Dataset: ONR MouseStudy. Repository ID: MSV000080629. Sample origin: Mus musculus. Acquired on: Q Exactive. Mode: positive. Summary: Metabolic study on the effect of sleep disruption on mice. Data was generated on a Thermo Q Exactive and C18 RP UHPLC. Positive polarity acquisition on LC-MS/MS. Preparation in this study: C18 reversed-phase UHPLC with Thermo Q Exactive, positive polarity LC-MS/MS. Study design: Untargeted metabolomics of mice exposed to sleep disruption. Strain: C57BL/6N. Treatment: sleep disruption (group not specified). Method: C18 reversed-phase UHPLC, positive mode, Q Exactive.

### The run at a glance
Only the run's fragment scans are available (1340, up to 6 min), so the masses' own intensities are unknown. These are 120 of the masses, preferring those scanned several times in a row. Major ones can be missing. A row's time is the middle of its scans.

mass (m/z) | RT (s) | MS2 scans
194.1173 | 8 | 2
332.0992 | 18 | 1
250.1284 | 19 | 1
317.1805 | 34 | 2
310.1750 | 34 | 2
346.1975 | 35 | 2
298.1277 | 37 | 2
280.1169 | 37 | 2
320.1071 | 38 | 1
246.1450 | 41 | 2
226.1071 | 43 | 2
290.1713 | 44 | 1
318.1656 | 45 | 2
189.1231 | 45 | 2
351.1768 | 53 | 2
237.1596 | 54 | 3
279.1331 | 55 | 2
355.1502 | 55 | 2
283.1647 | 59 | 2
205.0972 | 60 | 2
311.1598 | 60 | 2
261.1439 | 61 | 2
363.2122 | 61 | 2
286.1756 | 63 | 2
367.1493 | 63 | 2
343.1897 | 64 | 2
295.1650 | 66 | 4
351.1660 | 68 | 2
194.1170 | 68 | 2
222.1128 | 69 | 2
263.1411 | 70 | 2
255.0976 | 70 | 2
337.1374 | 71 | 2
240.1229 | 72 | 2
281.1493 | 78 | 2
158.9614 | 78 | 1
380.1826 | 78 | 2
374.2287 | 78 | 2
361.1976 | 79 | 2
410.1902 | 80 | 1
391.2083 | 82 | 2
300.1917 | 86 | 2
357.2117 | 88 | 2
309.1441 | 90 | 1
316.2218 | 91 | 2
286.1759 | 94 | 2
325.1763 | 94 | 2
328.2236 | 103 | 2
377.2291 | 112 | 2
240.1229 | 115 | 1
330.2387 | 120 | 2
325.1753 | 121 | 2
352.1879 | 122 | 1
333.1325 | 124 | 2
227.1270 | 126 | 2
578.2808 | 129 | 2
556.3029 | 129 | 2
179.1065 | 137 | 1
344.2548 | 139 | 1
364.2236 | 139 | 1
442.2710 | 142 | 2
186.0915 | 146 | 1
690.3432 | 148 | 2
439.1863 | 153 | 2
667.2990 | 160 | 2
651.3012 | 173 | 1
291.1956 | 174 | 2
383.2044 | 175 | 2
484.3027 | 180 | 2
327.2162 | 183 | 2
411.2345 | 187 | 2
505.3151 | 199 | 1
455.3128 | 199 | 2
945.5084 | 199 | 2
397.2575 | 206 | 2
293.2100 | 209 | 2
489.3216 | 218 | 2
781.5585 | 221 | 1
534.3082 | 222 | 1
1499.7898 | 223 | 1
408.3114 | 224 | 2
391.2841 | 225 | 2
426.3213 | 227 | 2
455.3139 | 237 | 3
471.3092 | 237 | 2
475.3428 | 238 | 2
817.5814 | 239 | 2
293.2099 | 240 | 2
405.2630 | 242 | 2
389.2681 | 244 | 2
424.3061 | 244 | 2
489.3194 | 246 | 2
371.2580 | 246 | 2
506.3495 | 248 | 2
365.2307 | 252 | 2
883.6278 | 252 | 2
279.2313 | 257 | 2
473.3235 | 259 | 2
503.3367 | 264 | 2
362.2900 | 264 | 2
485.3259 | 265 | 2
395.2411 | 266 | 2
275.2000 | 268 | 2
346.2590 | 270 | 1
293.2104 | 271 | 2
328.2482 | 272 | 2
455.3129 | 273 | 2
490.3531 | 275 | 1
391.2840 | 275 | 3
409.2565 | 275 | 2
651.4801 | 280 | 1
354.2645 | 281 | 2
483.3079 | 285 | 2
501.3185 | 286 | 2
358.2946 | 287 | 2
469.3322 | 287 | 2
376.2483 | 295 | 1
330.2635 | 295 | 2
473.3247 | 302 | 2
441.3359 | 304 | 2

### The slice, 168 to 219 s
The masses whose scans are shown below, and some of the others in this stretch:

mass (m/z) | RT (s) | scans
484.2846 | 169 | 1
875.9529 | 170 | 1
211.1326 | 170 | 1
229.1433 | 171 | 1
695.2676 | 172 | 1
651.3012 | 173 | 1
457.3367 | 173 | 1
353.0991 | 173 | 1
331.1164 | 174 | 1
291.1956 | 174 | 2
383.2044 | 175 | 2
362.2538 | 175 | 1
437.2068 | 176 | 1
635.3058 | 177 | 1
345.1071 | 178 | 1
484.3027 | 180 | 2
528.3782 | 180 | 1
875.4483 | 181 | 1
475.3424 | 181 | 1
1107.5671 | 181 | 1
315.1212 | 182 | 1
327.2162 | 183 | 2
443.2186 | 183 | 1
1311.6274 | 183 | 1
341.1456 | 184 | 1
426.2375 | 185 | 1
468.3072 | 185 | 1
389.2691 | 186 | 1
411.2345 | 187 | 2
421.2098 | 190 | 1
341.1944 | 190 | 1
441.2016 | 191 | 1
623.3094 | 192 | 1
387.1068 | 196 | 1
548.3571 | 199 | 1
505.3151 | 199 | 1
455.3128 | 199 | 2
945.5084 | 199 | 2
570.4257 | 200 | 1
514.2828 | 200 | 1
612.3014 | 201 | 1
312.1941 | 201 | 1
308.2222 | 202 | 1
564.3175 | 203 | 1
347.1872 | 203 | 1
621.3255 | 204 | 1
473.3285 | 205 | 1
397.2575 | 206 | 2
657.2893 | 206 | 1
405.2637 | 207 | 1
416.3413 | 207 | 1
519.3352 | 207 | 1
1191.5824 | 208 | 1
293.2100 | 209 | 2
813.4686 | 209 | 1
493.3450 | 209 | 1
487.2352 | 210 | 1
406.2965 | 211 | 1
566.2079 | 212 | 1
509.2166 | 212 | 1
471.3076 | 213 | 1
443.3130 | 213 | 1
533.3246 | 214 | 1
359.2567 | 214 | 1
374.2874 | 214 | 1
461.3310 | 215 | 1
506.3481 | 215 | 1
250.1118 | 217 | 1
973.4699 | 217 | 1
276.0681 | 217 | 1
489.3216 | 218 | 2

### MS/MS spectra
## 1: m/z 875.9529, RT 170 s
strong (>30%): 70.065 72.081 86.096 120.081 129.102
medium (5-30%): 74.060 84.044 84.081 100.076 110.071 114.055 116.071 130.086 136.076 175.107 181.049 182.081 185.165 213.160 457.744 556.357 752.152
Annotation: Low-mass fragments fit 136.076 C8H10NO+, 120.081 C8H10N+, 116.071 C5H10NO2+, 114.055 C5H8NO2+, 86.096 C5H12N+, 84.081 C5H10N+, 84.044 C4H6NO+, 74.060 C3H8NO+, 72.081 C4H10N+, 70.065 C4H8N+. Commonly read as 120.081 (phenylalanine immonium), 86.096 (leucine or isoleucine immonium), 84.081 (lysine or pipecolate immonium), though other structures fit. No formula scored well. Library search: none.

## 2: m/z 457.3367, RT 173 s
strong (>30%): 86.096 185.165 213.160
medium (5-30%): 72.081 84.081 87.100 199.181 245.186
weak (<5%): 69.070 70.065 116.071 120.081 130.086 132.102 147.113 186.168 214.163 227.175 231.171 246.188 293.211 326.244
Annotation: Likely formula C23H44N4O5 ([M+H]+, ion C23H45N4O5+).
Fragment ions:
- 72.081: C4H10N+
- 84.081: C5H10N+
- 86.096: C5H12N+
- 185.165: C10H21N2O+
- 199.181: C11H23N2O+
- 213.160: C11H21N2O2+
- 245.186: C12H25N2O3+

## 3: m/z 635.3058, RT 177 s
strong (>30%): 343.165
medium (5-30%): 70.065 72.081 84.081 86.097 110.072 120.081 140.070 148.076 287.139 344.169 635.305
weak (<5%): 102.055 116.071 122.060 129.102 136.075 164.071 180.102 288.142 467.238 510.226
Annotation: Ion formula probably C34H43N4O8+. A better scan would help confirm this.
Fragment ions:
- 70.065: C4H8N+
- 72.081: C4H10N+
- 84.081: C5H10N+
- 86.097: C5H12N+
- 110.072: C5H8N3+
- 116.071: C5H10NO2+
- 120.081: C8H10N+
- 140.070: C7H10NO2+
- 148.076: C9H10NO+
- 287.139: C16H19N2O3+
- 343.165: C19H23N2O4+
- 635.305: precursor

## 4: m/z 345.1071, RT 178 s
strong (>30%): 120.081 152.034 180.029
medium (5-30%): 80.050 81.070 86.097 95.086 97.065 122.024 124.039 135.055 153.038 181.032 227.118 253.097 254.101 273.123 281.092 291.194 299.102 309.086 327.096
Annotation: Likely formula C17H16N2O6 ([M+H]+, ion C17H17N2O6+).
Structure candidates for C17H16N2O6 [M+H]+, most likely first:
- 0.15 O=Cc1ccc(C(=O)O)n1CC(=O)NC(Cc1ccccc1)C(=O)O (in silico)
- 0.85 other
Fragment ions:
- 80.050: C5H6N+
- 81.070: C6H9+
- 95.086: C7H11+
- 97.065: C6H9O+
- 120.081: C8H10N+
- 122.024: C6H4NO2+
- 124.039: C6H6NO2+
- 135.055: C7H7N2O+
- 152.034: C7H6NO3+ (C10H11NO3 lost)
- 180.029: C8H6NO4+ (C9H11NO2 lost)
- 227.118: C14H15N2O+ (C3H2O5 lost)
- 253.097: C15H13N2O2+ (C2H4O4 lost)
- 273.123: C15H17N2O3+ (C2O3 lost)
- 281.092: C16H13N2O3+ (CH2O2 + H2O lost)
- 299.102: C16H15N2O4+ (CH2O2 lost)
- 309.086: C17H13N2O4+ (2 H2O lost)
- 327.096: C17H15N2O5+ (H2O lost)

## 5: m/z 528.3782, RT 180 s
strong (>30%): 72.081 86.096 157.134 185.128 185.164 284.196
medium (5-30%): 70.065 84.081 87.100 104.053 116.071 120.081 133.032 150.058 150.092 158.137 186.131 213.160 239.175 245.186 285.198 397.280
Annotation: Likely formula C26H49N5O6 ([M+H]+, ion C26H50N5O6+). Likely class: Carboxylic acids and derivatives.
Fragment ions:
- 70.065: C4H8N+
- 72.081: C4H10N+
- 84.081: C5H10N+
- 86.096: C5H12N+
- 116.071: C5H10NO2+
- 120.081: C8H10N+
- 150.092: C9H12NO+
- 157.134: C8H17N2O+
- 185.128: C9H17N2O2+
- 185.164: C10H21N2O+
- 213.160: C11H21N2O2+
- 239.175: C13H23N2O2+
- 245.186: C12H25N2O3+
- 284.196: C14H26N3O3+
- 397.280: C20H37N4O4+ (C6H13NO2 lost)

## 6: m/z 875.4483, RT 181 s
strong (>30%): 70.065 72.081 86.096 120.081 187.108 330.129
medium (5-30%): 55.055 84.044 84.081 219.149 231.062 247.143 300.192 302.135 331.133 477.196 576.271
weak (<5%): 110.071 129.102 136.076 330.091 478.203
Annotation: Likely formula C41H62N8O13 ([M+H]+, ion C41H63N8O13+).
Fragment ions:
- 55.055: C4H7+
- 70.065: C4H8N+
- 72.081: C4H10N+
- 84.044: C4H6NO+
- 84.081: C5H10N+
- 86.096: C5H12N+
- 120.081: C8H10N+
- 187.108: C8H15N2O3+
- 219.149: C13H19N2O+
- 247.143: C14H19N2O2+
- 576.271: C32H38N3O7+

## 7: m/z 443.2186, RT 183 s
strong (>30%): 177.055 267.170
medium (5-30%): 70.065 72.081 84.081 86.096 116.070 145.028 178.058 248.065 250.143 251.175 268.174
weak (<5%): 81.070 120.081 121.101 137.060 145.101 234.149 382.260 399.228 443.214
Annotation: Ion formula C24H31N2O6+; adduct and structure open. Likely class: Cinnamic acids and derivatives.
Fragment ions:
- 70.065: C4H8N+
- 72.081: C4H10N+
- 84.081: C5H10N+
- 86.096: C5H12N+
- 116.070: C5H10NO2+
- 137.060: C8H9O2+
- 145.028: C9H5O2+
- 177.055: C10H9O3+
- 250.143: C14H20NO3+ (C10H11NO3 lost)
- 251.175: C14H23N2O2+ (C10H8O4 lost)
- 267.170: C14H23N2O3+ (C10H8O3 lost)
- 399.228: C23H31N2O4+ (CO2 lost)
- 443.214: precursor

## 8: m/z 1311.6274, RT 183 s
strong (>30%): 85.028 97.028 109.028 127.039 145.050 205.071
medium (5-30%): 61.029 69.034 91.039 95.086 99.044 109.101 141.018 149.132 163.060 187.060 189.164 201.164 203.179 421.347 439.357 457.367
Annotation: Ion formula C61H99O30+; adduct and structure open.
Fragment ions:
- 61.029: C2H5O2+
- 69.034: C4H5O+
- 85.028: C4H5O2+
- 91.039: C3H7O3+
- 95.086: C7H11+
- 97.028: C5H5O2+
- 99.044: C5H7O2+
- 109.028: C6H5O2+
- 109.101: C8H13+
- 127.039: C6H7O3+
- 141.018: C6H5O4+
- 145.050: C6H9O4+
- 149.132: C11H17+
- 163.060: C6H11O5+
- 187.060: C8H11O5+
- 189.164: C14H21+
- 201.164: C15H21+
- 203.179: C15H23+
- 205.071: C8H13O6+
- 421.347: C30H45O+
- 439.357: C30H47O2+
- 457.367: C30H49O3+

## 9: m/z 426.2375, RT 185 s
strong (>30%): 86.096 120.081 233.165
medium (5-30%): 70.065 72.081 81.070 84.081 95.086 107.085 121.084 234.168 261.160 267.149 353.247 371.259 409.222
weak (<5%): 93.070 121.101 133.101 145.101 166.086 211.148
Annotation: Likely formula C24H31N3O4 ([M+H]+, ion C24H32N3O4+). Likely class: Polypeptides.
Structure candidates for C24H31N3O4 [M+H]+, most likely first:
- 0.25 Phe-Leu-Phe, CC(C)CC(NC(=O)C(N)Cc1ccccc1)C(=O)NC(Cc1ccccc1)C(=O)O
- 0.14 Leu-Phe-Phe, CC(C)CC(N)C(=O)NC(Cc1ccccc1)C(=O)NC(Cc1ccccc1)C(=O)O
- 0.04 Phe-Phe-Leu, CC(C)CC(NC(=O)C(Cc1ccccc1)NC(=O)C(N)Cc1ccccc1)C(=O)O
- 0.03 Phe-Ile-Phe, CCC(C)C(NC(=O)C(N)Cc1ccccc1)C(=O)NC(Cc1ccccc1)C(=O)O
- 0.54 other
Fragment ions:
- 70.065: C4H8N+
- 72.081: C4H10N+
- 81.070: C6H9+
- 84.081: C5H10N+
- 86.096: C5H12N+
- 93.070: C7H9+
- 95.086: C7H11+
- 107.085: C8H11+
- 120.081: C8H10N+
- 145.101: C11H13+
- 166.086: C9H12NO2+
- 211.148: C16H19+
- 233.165: C14H21N2O+ (C10H11NO3 lost)
- 261.160: C15H21N2O2+ (C9H11NO2 lost)
- 267.149: C17H19N2O+ (C7H13NO3 lost)

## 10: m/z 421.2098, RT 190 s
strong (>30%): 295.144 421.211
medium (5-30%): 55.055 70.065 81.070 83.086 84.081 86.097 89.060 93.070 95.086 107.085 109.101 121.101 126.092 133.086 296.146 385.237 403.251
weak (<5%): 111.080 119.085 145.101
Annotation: Likely formula C23H30N2O4 ([M+Na]+, ion C23H30N2NaO4+). This ion alone may not settle the call.
Fragment ions:
- 55.055: C4H7+
- 70.065: C4H8N+
- 81.070: C6H9+
- 83.086: C6H11+
- 84.081: C5H10N+
- 86.097: C5H12N+
- 93.070: C7H9+
- 95.086: C7H11+
- 107.085: C8H11+
- 109.101: C8H13+
- 111.080: C7H11O+
- 119.085: C9H11+
- 126.092: C7H12NO+
- 145.101: C11H13+
- 295.144: C18H19N2O2+ (C5H11NaO2 lost)
- 421.211: precursor

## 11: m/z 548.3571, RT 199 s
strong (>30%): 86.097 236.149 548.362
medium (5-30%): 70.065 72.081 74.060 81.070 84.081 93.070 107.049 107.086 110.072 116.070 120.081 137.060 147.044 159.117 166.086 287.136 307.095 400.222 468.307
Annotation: Low-mass fragments fit 159.117 C12H15+, 120.081 C8H10N+, 116.070 C5H10NO2+, 107.086 C8H11+, 93.070 C7H9+, 86.097 C5H12N+, 84.081 C5H10N+, 81.070 C6H9+, 74.060 C3H8NO+, 72.081 C4H10N+, 70.065 C4H8N+. Commonly read as 120.081 (phenylalanine immonium), 86.097 (leucine or isoleucine immonium), 84.081 (lysine or pipecolate immonium), though other structures fit. No formula scored well. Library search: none.

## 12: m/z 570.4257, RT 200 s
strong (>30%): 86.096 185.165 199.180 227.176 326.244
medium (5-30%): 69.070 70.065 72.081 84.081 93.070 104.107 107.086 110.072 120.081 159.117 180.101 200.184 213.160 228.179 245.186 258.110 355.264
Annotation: Likely formula C29H55N5O6 ([M+H]+, ion C29H56N5O6+).
Fragment ions:
- 69.070: C5H9+
- 70.065: C4H8N+
- 72.081: C4H10N+
- 84.081: C5H10N+
- 86.096: C5H12N+
- 93.070: C7H9+
- 104.107: C5H14NO+
- 107.086: C8H11+
- 110.072: C5H8N3+
- 120.081: C8H10N+
- 159.117: C12H15+
- 180.101: C10H14NO2+
- 185.165: C10H21N2O+
- 199.180: C11H23N2O+
- 213.160: C11H21N2O2+
- 227.176: C12H23N2O2+
- 245.186: C12H25N2O3+
- 326.244: C17H32N3O3+

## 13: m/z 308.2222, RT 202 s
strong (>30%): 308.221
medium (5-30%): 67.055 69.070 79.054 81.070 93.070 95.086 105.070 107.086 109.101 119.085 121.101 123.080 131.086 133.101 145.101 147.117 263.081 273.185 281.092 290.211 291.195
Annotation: Ion formula C18H30NO3+; adduct and structure open.
Fragment ions:
- 67.055: C5H7+
- 69.070: C5H9+
- 79.054: C6H7+
- 81.070: C6H9+
- 93.070: C7H9+
- 95.086: C7H11+
- 105.070: C8H9+
- 107.086: C8H11+
- 109.101: C8H13+ (C10H17NO3 lost)
- 119.085: C9H11+ (C9H19NO3 lost)
- 123.080: C8H11O+ (C10H19NO2 lost)
- 131.086: C10H11+ (C8H19NO3 lost)
- 145.101: C11H13+ (C7H17NO3 lost)
- 147.117: C11H15+ (C7H15NO3 lost)
- 273.185: C18H25O2+ (H2O + NH3 lost)
- 290.211: C18H28NO2+ (H2O lost)
- 291.195: C18H27O3+ (NH3 lost)
- 308.221: precursor

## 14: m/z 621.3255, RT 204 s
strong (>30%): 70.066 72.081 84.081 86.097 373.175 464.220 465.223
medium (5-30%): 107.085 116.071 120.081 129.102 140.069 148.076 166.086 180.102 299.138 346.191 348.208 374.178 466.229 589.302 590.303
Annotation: Likely formula C34H44N4O7 ([M+H]+, ion C34H45N4O7+).
Structure candidates for C34H44N4O7 [M+H]+, most likely first:
- 0.11 CCC1=C(C)C(Cc2[nH]c(C=C3N=C(C=C4NC(=O)C(C)C4C(C)OC)C(C)=C3CCC(=O)O)c(CCC(=O)O)c2C)NC1=O (in silico)
- 0.89 other
Fragment ions:
- 70.066: C4H8N+
- 72.081: C4H10N+
- 84.081: C5H10N+
- 86.097: C5H12N+
- 107.085: C8H11+
- 116.071: C5H10NO2+
- 120.081: C8H10N+
- 129.102: C6H13N2O+
- 140.069: C5H8N4O+•
- 148.076: C9H10NO+
- 166.086: C9H12NO2+
- 180.102: C10H14NO2+
- 299.138: C17H19N2O3+
- 346.191: C22H24N3O+
- 348.208: C22H26N3O+
- 373.175: C20H25N2O5+
- 589.302: C33H41N4O6+ (CH4O lost)

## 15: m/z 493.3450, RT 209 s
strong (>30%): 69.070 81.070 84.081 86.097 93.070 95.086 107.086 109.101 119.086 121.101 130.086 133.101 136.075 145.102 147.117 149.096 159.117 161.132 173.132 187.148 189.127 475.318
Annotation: Low-mass fragments fit 173.132 C13H17+, 161.132 C12H17+, 159.117 C12H15+, 149.096 C10H13O+, 147.117 C11H15+, 145.102 C11H13+, 130.086 C6H12NO2+, 119.086 C9H11+, 109.101 C8H13+, 107.086 C8H11+, 95.086 C7H11+, 93.070 C7H9+, 86.097 C5H12N+, 84.081 C5H10N+, 81.070 C6H9+, 69.070 C5H9+. Commonly read as 86.097 (leucine or isoleucine immonium), 84.081 (lysine or pipecolate immonium), though other structures fit. Ranked ion formulas (unconfirmed): C28H49N2O3S+ 0.28. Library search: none.

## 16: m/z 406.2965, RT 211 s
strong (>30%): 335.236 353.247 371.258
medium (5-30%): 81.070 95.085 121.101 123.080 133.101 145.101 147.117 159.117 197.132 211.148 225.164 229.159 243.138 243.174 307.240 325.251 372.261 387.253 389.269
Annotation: Likely formula C24H36O4 ([M+NH4]+, ion C24H40NO4+). A better scan would help confirm this.
Structure candidates for C24H36O4 [M+NH4]+, most likely first:
- 0.36 3,12-Diketocholanic acid, CC(CCC(=O)O)C1CCC2C3CCC4CC(=O)CCC4(C)C3CC(=O)C12C
- 0.04 3,6-Diketocholanic acid, CC(CCC(=O)O)C1CCC2C3CC(=O)C4CC(=O)CCC4(C)C3CCC12C
- 0.60 other
Fragment ions:
- 81.070: C6H9+
- 95.085: C7H11+
- 123.080: C8H11O+
- 145.101: C11H13+
- 147.117: C11H15+
- 159.117: C12H15+
- 197.132: C15H17+
- 211.148: C16H19+
- 229.159: C16H21O+ (C8H19NO3 lost)
- 243.174: C17H23O+ (C7H17NO3 lost)
- 325.251: C23H33O+
- 335.236: C24H31O+
- 353.247: C24H33O2+ (2 H2O + NH3 lost)
- 371.258: C24H35O3+ (H2O + NH3 lost)
- 389.269: C24H37O4+ (NH3 lost)

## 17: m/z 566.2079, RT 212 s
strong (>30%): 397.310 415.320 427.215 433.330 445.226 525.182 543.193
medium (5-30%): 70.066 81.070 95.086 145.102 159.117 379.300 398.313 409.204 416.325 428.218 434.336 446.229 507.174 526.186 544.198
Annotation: Low-mass fragments fit 159.117 C12H15+, 145.102 C11H13+, 95.086 C7H11+, 81.070 C6H9+, 70.066 C4H8N+. No formula scored well. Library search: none.

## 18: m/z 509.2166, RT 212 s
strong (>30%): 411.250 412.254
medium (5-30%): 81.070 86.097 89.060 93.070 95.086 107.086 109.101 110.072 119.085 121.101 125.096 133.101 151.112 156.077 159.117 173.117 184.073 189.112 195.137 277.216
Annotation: Likely formula C24H38O8S ([M+Na]+, ion C24H38NaO8S+). A better scan would help confirm this.
Structure candidates for C24H38O8S [M+Na]+, most likely first:
- 0.12 CC(CCC(=O)O)C1CCC2C3C(O)CC4CC(OS(=O)(=O)O)CCC4(C)C3CC(=O)C12C (in silico)
- 0.11 CC(CCC(=O)O)C1CCC2C3C(OS(=O)(=O)O)CC4CC(=O)CCC4(C)C3CC(O)C12C
- 0.03 CC(CCC(=O)O)C1CCC2C3C(=O)CC4CC(O)CCC4(C)C3CC(OS(=O)(=O)O)C12C (in silico)
- 0.74 other
Fragment ions:
- 81.070: C6H9+
- 89.060: C4H9O2+
- 93.070: C7H9+
- 95.086: C7H11+
- 107.086: C8H11+
- 109.101: C8H13+
- 119.085: C9H11+
- 125.096: C8H13O+
- 151.112: C10H15O+
- 159.117: C12H15+
- 173.117: C9H17O3+
- 189.112: C9H17O4+
- 195.137: C12H19O2+
- 277.216: C18H29O2+
- 411.250: C24H36NaO4+ (H2O4S lost)

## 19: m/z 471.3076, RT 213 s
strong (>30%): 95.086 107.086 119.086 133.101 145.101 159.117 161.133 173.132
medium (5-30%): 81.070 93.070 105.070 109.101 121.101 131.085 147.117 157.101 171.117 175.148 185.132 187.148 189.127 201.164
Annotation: Likely formula C29H42O5 ([M+H]+, ion C29H43O5+).
Fragment ions:
- 81.070: C6H9+
- 93.070: C7H9+
- 95.086: C7H11+
- 105.070: C8H9+
- 107.086: C8H11+
- 109.101: C8H13+
- 119.086: C9H11+
- 131.085: C10H11+
- 145.101: C11H13+
- 147.117: C11H15+
- 157.101: C12H13+
- 159.117: C12H15+
- 161.133: C12H17+
- 171.117: C13H15+
- 173.132: C13H17+
- 175.148: C13H19+
- 185.132: C14H17+
- 187.148: C14H19+
- 189.127: C13H17O+
- 201.164: C15H21+

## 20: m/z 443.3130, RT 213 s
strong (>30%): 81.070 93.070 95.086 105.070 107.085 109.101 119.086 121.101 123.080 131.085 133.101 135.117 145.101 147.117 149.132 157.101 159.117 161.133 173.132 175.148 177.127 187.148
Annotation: Low-mass fragments fit 173.132 C13H17+, 161.133 C12H17+, 159.117 C12H15+, 157.101 C12H13+, 149.132 C11H17+, 147.117 C11H15+, 145.101 C11H13+, 135.117 C10H15+, 131.085 C10H11+, 123.080 C8H11O+, 119.086 C9H11+, 109.101 C8H13+, 107.085 C8H11+, 105.070 C8H9+, 95.086 C7H11+, 93.070 C7H9+, 81.070 C6H9+. Ranked ion formulas (unconfirmed): C23H43N2O6+ 0.12. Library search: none.

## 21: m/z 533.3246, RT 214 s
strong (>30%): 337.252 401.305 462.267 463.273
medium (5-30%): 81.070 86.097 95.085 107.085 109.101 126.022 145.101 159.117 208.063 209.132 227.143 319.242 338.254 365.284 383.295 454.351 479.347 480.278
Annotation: Tentative: Taurocholic acid (C26H45NO7S, [M+NH4]+), CC(CCC(=O)NCCS(=O)(=O)O)C1CCC2C3C(O)CC4CC(O)CCC4(C)C3CC(O)C12C, or a close isomer.
Fragment ions:
- 81.070: C6H9+
- 95.085: C7H11+
- 107.085: C8H11+
- 109.101: C8H13+
- 126.022: C2H8NO3S+
- 145.101: C11H13+
- 159.117: C12H15+
- 208.063: C7H14NO4S+
- 227.143: C16H19O+
- 462.267: C26H40NO4S+
- 480.278: C26H42NO5S+ (2 H2O + NH3 lost)

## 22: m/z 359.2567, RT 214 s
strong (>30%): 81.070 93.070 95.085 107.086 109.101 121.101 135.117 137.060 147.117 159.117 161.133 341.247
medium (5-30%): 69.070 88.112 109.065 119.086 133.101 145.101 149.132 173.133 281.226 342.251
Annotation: Ion formula C23H35O3+; adduct and structure open.
Structure candidates for C23H34O3 [M+H]+, most likely first:
- 0.11 CC12CCC(O)CC1CCC1C2CCC23CC4COC4C(=O)C2CCC13
- 0.05 CC12CCCCC1CCC1C2CC2OCC23C(C2COC(=O)C2)CCC13
- 0.84 other
Fragment ions:
- 69.070: C5H9+
- 81.070: C6H9+
- 93.070: C7H9+
- 95.085: C7H11+
- 107.086: C8H11+
- 109.065: C7H9O+
- 109.101: C8H13+
- 119.086: C9H11+
- 135.117: C10H15+
- 137.060: C8H9O2+
- 145.101: C11H13+
- 147.117: C11H15+
- 149.132: C11H17+
- 159.117: C12H15+
- 161.133: C12H17+ (C11H18O3 lost)
- 173.133: C13H17+ (C10H18O3 lost)
- 281.226: C21H29+ (C2H6O3 lost)
- 341.247: C23H33O2+ (H2O lost)

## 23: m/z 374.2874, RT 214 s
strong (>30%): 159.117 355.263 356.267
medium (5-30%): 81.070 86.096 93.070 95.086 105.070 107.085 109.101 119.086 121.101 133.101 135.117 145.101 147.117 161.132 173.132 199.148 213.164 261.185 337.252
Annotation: Ion formula probably C20H40NO5+. A better scan would help confirm this.
Fragment ions:
- 81.070: C6H9+
- 86.096: C5H12N+
- 93.070: C7H9+
- 95.086: C7H11+
- 105.070: C8H9+
- 107.085: C8H11+
- 109.101: C8H13+
- 119.086: C9H11+
- 135.117: C10H15+
- 145.101: C11H13+
- 147.117: C11H15+
- 159.117: C12H15+
- 161.132: C12H17+
- 173.132: C13H17+
- 199.148: C15H19+
- 261.185: C17H25O2+

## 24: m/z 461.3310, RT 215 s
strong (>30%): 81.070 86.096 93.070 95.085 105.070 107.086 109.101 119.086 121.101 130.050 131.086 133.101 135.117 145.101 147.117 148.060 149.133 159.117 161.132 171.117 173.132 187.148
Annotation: Low-mass fragments fit 173.132 C13H17+, 171.117 C13H15+, 161.132 C12H17+, 159.117 C12H15+, 149.133 C11H17+, 147.117 C11H15+, 145.101 C11H13+, 135.117 C10H15+, 131.086 C10H11+, 130.050 C5H8NO3+, 119.086 C9H11+, 109.101 C8H13+, 107.086 C8H11+, 105.070 C8H9+, 95.085 C7H11+, 93.070 C7H9+, 86.096 C5H12N+, 81.070 C6H9+. Commonly read as 86.096 (leucine or isoleucine immonium), though other structures fit. No formula scored well. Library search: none.

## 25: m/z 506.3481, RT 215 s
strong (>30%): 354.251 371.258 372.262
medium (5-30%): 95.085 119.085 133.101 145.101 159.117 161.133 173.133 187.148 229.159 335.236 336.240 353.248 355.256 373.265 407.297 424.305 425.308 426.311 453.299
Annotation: Ion formula probably C29H48NO6+. A better scan would help confirm this. Some main peaks are unassigned, so the spectrum may be mixed.

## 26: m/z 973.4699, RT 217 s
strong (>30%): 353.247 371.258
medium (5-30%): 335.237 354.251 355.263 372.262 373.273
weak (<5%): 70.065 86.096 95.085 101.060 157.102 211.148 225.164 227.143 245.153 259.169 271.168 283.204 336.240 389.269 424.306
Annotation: Ion formula C48H77O16S2+; adduct and structure open. Likely class: Steroids and steroid derivatives. This ion alone may not settle the call.
Fragment ions:
- 335.237: C24H31O+
- 353.247: C24H33O2+
- 355.263: C24H35O2+
- 371.258: C24H35O3+
- 373.273: C24H37O3+
- 389.269: C24H37O4+

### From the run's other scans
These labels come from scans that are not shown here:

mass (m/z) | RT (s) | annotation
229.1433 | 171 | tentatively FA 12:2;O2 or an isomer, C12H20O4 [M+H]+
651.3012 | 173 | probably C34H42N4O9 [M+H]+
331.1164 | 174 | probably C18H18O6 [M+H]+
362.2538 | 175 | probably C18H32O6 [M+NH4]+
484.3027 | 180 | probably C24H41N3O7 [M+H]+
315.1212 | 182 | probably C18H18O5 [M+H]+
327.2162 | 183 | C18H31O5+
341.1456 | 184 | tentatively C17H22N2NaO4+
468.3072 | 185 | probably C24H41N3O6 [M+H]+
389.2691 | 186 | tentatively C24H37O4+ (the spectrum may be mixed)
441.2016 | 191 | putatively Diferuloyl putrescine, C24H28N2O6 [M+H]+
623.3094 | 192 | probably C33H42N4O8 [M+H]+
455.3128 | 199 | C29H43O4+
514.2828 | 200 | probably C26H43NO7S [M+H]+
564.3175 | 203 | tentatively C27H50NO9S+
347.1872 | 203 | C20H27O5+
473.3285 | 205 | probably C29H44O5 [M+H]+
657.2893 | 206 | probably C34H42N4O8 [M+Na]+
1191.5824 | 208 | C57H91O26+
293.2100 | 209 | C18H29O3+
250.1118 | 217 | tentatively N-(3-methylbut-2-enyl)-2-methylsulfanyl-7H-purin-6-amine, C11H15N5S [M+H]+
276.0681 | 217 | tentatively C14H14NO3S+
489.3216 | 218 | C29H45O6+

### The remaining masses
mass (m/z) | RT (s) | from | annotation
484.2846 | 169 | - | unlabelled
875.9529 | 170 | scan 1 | unlabelled
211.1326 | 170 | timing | probably [M+H-H2O]+ of the molecule that gives 229.1433 (tentatively FA 12:2;O2 or an isomer)
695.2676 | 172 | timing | probably [M+2Na-H]+ of the molecule that gives 651.3012 (C34H42N4O9)
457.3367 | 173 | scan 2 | probably C23H44N4O5 [M+H]+
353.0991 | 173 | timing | probably [M+Na]+ of the molecule that gives 331.1164 (C18H18O6)
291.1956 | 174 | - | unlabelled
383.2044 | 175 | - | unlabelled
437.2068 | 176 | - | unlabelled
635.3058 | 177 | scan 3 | tentatively C34H43N4O8+
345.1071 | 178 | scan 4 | probably C17H16N2O6 [M+H]+
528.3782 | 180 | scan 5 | probably C26H49N5O6 [M+H]+
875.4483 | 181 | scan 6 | probably C41H62N8O13 [M+H]+
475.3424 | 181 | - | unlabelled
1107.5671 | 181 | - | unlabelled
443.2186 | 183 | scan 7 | C24H31N2O6+
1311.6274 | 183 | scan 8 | C61H99O30+
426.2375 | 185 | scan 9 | probably C24H31N3O4 [M+H]+
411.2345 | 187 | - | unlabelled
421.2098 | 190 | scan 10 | probably C23H30N2O4 [M+Na]+
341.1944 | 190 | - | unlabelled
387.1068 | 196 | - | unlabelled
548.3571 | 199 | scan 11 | unlabelled
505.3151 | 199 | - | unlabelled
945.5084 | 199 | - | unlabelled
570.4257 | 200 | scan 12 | probably C29H55N5O6 [M+H]+
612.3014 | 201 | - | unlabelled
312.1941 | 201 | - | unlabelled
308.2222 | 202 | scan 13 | C18H30NO3+
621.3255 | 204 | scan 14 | probably C34H44N4O7 [M+H]+
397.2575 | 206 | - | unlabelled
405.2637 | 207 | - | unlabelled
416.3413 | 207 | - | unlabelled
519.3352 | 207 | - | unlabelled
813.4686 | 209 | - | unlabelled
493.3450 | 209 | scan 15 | unlabelled
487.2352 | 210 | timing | probably [M+H]+ of the molecule that gives 509.2166 (C24H38O8S)
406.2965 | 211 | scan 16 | probably C24H36O4 [M+NH4]+
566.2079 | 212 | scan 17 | unlabelled
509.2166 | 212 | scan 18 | probably C24H38O8S [M+Na]+
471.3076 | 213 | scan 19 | probably C29H42O5 [M+H]+
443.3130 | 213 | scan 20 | unlabelled
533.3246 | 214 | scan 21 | tentatively Taurocholic acid or an isomer, C26H45NO7S [M+NH4]+
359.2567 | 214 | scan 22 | C23H35O3+
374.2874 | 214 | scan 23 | tentatively C20H40NO5+
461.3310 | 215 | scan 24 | unlabelled
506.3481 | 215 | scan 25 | tentatively C29H48NO6+ (the spectrum may be mixed)
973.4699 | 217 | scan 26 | probably C48H77O16S2+

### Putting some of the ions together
- At 171 s, 2 masses probably come from one molecule, tentatively FA 12:2;O2 or an isomer (C12H20O4): 229.1433 [M+H]+ and 211.1326 [M+H-H2O]+.
- At 173 s, 2 masses probably come from one molecule, C34H42N4O9: 651.3012 [M+H]+ and 695.2676 [M+2Na-H]+.
- At 174 s, 2 masses probably come from one molecule, C18H18O6: 331.1164 [M+H]+ and 353.0991 [M+Na]+.
- At 212 s, 2 masses probably come from one molecule, C24H38O8S: 509.2166 [M+Na]+ and 487.2352 [M+H]+.